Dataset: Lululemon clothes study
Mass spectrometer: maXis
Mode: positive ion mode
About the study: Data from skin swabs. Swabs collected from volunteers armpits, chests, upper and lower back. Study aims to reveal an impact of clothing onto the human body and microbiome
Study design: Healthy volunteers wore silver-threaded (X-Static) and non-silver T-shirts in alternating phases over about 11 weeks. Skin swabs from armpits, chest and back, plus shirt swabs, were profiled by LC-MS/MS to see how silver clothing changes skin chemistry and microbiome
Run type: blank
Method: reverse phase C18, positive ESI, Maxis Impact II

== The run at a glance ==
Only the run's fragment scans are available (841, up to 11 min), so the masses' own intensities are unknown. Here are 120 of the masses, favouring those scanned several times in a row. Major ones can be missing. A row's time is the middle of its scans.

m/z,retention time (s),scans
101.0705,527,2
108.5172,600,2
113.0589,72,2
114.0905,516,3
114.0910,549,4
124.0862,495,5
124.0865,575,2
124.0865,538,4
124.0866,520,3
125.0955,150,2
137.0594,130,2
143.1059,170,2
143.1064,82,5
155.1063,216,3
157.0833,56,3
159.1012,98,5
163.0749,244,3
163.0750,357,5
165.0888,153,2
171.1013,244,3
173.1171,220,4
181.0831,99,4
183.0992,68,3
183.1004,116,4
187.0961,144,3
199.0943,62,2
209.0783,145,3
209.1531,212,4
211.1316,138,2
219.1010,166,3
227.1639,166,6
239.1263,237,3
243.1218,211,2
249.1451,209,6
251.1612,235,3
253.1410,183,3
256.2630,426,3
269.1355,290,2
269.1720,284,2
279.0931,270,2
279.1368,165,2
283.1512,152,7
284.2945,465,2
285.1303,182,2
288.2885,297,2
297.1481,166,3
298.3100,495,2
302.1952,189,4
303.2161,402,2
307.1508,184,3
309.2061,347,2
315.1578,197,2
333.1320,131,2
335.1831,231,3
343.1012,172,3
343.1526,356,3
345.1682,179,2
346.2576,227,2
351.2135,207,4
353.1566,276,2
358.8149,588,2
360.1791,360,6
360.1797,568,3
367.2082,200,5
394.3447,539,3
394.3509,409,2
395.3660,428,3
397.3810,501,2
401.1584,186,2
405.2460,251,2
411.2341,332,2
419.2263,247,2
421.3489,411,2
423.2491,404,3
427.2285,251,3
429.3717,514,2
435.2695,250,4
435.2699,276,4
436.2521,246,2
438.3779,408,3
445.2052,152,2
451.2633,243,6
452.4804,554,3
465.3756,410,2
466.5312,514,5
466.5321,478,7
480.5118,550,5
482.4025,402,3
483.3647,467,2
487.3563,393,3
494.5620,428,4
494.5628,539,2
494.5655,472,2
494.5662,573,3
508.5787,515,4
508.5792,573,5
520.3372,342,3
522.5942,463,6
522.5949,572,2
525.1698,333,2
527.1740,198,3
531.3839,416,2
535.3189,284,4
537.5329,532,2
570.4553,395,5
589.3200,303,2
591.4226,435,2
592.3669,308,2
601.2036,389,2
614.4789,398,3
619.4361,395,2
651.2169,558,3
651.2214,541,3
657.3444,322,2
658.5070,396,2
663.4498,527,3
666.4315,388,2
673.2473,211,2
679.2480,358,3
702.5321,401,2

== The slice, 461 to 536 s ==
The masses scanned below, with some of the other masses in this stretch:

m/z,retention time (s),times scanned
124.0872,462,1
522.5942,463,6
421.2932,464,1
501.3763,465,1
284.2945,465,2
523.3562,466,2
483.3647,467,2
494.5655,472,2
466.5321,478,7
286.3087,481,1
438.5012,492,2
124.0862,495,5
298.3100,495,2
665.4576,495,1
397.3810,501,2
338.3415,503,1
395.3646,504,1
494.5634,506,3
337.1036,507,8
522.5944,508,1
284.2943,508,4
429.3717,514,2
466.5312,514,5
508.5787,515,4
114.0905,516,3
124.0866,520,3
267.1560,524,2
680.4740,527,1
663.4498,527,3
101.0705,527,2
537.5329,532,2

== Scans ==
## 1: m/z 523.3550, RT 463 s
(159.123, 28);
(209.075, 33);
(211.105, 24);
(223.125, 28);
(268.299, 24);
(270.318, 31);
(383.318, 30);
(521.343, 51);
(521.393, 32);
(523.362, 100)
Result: Best ion formula, uncertain: C28H52NaO7+. Another ion of the same compound would help confirm this.

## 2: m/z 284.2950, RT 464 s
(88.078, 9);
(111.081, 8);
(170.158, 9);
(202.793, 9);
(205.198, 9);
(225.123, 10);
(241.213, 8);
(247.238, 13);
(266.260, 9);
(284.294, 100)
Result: Best ion formula, uncertain: C18H38NO+.

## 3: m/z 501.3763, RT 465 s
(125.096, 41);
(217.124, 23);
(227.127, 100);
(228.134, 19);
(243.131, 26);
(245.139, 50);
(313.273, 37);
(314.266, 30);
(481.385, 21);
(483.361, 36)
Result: Best ion formula, uncertain: C28H53O7+.
Annotated peaks: 125.096 C8H13O+; 217.124 C14H17O2+; 227.127 C12H19O4+; 245.139 C12H21O5+; 313.273 C19H37O3+ (C9H16O4 lost)

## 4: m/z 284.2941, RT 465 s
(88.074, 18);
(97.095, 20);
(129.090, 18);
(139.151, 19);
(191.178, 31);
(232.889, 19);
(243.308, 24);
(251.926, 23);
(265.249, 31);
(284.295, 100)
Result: Best ion formula, uncertain: C18H38NO+. Much of the strong signal is not assigned to this ion.

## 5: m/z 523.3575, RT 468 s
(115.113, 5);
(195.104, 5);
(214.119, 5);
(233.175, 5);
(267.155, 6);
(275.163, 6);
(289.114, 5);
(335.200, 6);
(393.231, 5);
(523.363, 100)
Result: The ion is C28H52NaO7+. Another ion of the same compound would help confirm this.

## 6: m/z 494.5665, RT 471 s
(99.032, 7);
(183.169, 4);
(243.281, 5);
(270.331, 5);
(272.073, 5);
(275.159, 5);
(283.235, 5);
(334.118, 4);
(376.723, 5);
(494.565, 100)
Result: Best ion formula, uncertain: C34H72N+. A better scan would help confirm this.

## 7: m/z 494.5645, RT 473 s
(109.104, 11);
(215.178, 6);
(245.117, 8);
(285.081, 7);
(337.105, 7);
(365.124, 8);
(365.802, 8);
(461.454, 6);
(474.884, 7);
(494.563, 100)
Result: Best ion formula, uncertain: C34H72N+. A better scan would help confirm this.

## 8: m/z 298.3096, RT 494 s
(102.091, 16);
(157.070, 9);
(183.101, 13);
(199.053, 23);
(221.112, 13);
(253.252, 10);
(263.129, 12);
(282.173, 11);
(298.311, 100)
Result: Best ion formula, uncertain: C19H40NO+.

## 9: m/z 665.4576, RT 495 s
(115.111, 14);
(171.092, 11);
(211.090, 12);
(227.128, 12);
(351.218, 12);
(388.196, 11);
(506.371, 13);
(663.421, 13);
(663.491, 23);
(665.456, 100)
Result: The ion is C36H66NaO9+. Another ion of the same compound would help confirm this.

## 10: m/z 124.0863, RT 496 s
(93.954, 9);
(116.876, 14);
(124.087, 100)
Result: Best ion formula, uncertain: C6H10N3+.

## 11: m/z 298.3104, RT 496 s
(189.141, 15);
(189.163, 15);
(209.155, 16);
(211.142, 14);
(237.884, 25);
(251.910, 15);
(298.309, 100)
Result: Best ion formula, uncertain: C19H40NO+.

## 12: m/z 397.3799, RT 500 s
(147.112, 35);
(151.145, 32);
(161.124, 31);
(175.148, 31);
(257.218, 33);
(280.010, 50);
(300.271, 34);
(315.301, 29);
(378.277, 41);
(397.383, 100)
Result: Not annotated.

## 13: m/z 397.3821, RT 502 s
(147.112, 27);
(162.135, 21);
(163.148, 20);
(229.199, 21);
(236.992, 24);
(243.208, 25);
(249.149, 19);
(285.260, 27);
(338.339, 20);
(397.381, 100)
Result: Not annotated.

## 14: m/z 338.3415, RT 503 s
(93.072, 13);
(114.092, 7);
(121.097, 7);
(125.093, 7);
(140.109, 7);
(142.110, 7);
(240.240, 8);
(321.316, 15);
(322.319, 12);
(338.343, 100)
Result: Best ion formula, uncertain: C22H44NO+.

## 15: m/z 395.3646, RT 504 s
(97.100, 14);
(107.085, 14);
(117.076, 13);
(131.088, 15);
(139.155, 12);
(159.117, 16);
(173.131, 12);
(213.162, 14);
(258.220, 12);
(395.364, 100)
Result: Best ion formula, uncertain: C29H47+. A better scan would help confirm this.

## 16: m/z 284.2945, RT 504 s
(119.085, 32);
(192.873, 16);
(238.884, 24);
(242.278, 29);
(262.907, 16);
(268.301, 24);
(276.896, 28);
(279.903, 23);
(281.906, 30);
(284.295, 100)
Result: The ion is C18H38NO+.

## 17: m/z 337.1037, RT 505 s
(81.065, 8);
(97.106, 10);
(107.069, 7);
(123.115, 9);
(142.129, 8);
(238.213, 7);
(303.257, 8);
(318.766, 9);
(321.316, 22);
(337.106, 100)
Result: Best ion formula, uncertain: C18H18NaO5+. The call may need more than this one scan.

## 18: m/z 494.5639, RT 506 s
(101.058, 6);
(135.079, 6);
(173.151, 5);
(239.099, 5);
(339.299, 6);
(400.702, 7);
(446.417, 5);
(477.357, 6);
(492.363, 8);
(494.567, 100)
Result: Best ion formula, uncertain: C34H72N+. A better scan would help confirm this.

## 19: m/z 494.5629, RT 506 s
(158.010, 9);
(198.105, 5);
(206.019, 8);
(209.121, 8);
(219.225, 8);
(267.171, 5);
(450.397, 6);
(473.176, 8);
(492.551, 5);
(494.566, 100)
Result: Best ion formula, uncertain: C34H72N+. A better scan would help confirm this.

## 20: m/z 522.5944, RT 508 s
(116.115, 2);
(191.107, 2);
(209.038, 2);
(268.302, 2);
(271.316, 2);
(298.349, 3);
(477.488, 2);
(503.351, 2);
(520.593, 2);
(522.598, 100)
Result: Best ion formula, uncertain: C36H76N+. A better scan would help confirm this.

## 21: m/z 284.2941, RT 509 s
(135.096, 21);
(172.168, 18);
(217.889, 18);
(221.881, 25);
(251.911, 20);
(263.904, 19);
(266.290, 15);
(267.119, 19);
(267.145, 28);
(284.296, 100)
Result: Best ion formula, uncertain: C18H38NO+. Much of the strong signal is not assigned to this ion.

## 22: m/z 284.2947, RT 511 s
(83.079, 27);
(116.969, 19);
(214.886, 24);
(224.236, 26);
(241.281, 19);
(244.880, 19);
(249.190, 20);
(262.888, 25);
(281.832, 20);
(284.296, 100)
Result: Best ion formula, uncertain: C18H38NO+. Much of the strong signal is not assigned to this ion.

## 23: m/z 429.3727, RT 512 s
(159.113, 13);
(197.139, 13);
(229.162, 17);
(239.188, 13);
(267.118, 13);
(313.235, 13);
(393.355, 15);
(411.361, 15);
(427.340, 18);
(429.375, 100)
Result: Best ion formula, uncertain: C29H49O2+.

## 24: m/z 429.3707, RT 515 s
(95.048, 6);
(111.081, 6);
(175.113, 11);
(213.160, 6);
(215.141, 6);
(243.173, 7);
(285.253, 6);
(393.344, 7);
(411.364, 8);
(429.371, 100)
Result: Best ion formula, uncertain: C29H49O2+.

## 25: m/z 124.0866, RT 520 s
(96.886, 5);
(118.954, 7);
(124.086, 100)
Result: The ion is C6H10N3+. A better scan would help confirm this.

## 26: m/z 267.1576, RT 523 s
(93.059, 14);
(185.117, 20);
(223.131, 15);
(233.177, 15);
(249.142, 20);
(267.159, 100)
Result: The ion is C13H24NaO4+. A better scan would help confirm this.

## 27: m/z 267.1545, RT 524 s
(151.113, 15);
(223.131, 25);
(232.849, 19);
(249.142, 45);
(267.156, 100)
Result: The ion is C13H24NaO4+. A better scan would help confirm this.

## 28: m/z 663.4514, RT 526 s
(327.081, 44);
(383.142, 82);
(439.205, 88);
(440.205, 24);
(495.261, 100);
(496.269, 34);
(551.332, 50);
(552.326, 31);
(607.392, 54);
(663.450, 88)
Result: The ion is C42H64O4P+.
Annotated peaks: 383.142 C22H24O4P+; 439.205 C26H32O4P+; 495.261 C30H40O4P+ (C12H24 lost); 551.332 C34H48O4P+ (C8H16 lost); 607.392 C38H56O4P+ (C4H8 lost); 663.450 C42H64O4P+ (precursor)

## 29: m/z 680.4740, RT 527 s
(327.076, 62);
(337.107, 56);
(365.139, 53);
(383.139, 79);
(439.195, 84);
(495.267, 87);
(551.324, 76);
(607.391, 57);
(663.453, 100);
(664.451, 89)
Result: Best ion formula, uncertain: C42H67NO4P+. Another ion of the same compound would help confirm this.
Annotated peaks: 327.076 C18H16O4P+; 383.139 C22H24O4P+; 495.267 C30H40O4P+ (C12H27N lost); 551.324 C34H48O4P+ (C8H19N lost); 607.391 C38H56O4P+ (C4H11N lost); 663.453 C42H64O4P+ (NH3 lost); 664.451 C41H63NO4P+ (CH4 lost)

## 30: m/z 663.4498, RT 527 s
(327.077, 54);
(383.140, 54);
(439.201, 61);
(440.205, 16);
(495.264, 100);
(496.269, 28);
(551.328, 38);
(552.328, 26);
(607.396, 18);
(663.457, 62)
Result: The ion is C42H64O4P+. Likely class: Organic phosphoric acids and derivatives.
Annotated peaks: 383.140 C22H24O4P+; 439.201 C26H32O4P+; 495.264 C30H40O4P+ (C12H24 lost); 551.328 C34H48O4P+ (C8H16 lost); 607.396 C38H56O4P+ (C4H8 lost); 663.457 C42H64O4P+ (precursor)

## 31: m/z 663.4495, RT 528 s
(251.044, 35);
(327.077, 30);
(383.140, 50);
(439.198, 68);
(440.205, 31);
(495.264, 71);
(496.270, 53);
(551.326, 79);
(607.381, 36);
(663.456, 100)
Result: Likely formula C42H63O4P ([M+H]+, ion C42H64O4P+).

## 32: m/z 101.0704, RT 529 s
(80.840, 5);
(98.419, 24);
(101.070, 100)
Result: Best ion formula, uncertain: C4H9N2O+. Possibly formed in the source.

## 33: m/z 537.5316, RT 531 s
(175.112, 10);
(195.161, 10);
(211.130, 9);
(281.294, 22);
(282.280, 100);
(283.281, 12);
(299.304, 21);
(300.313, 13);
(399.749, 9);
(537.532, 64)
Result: [M+H]+ of C34H68N2O2; a weak lead is N-[2-(hexadecanoylamino)ethyl]hexadecanamide, CCCCCCCCCCCCCCCC(=O)NCCNC(=O)CCCCCCCCCCCCCCC or something close to it. A better scan would help confirm this.
Annotated peaks: 175.112 C12H15O+; 281.294 C18H37N2+; 282.280 C18H36NO+; 299.304 C18H39N2O+; 537.532 C34H69N2O2+ (precursor)

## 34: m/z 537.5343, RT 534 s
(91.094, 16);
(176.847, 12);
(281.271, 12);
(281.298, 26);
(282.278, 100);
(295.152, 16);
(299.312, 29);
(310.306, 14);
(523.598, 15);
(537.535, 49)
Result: Best ion formula, uncertain: C34H69N2O2+.
Annotated peaks: 281.298 C18H37N2+; 282.278 C18H36NO+; 537.535 C34H69N2O2+ (precursor)
Structure candidates for C34H68N2O2 [M+H]+, most likely first: N-[2-(hexadecanoylamino)ethyl]hexadecanamide, CCCCCCCCCCCCCCCC(=O)NCCNC(=O)CCCCCCCCCCCCCCC, p=0.38; none of these, p=0.62

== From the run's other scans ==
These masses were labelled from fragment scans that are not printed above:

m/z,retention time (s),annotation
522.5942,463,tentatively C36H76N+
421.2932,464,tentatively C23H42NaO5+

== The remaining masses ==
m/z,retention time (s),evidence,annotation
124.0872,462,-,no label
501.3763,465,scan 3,tentatively C28H53O7+
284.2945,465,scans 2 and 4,tentatively C18H38NO+
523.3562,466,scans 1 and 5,tentatively C28H52NaO7+
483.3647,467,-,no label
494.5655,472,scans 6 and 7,tentatively C34H72N+
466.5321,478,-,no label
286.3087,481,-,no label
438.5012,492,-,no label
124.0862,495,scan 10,tentatively C6H10N3+
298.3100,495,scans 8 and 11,tentatively C19H40NO+
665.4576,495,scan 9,probably C36H66NaO9+
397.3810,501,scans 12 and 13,no label
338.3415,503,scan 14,tentatively C22H44NO+
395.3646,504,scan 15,tentatively C29H47+
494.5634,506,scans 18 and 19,tentatively C34H72N+
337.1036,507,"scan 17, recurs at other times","tentatively C18H18NaO5+ (perhaps background, or a peak's tail)"
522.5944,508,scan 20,tentatively C36H76N+
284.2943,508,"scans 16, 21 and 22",probably C18H38NO+
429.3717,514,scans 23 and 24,tentatively C29H49O2+
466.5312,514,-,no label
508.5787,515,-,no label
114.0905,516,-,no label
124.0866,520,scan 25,probably C6H10N3+
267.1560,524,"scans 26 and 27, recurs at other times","probably C13H24NaO4+ (perhaps background, or a peak's tail)"
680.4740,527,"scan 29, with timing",probably [M+NH4]+ of the molecule that gives 663.4498 (C42H63O4P)
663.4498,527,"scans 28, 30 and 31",probably C42H63O4P [M+H]+
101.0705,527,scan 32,tentatively C4H9N2O+
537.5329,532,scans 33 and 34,"tentatively N-[2-(hexadecanoylamino)ethyl]hexadecanamide or an isomer, C34H68N2O2 [M+H]+, usually a lab contaminant"

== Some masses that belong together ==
- At 527 s, 2 masses probably come from one molecule, C42H63O4P: 663.4498 [M+H]+ and 680.4740 [M+NH4]+.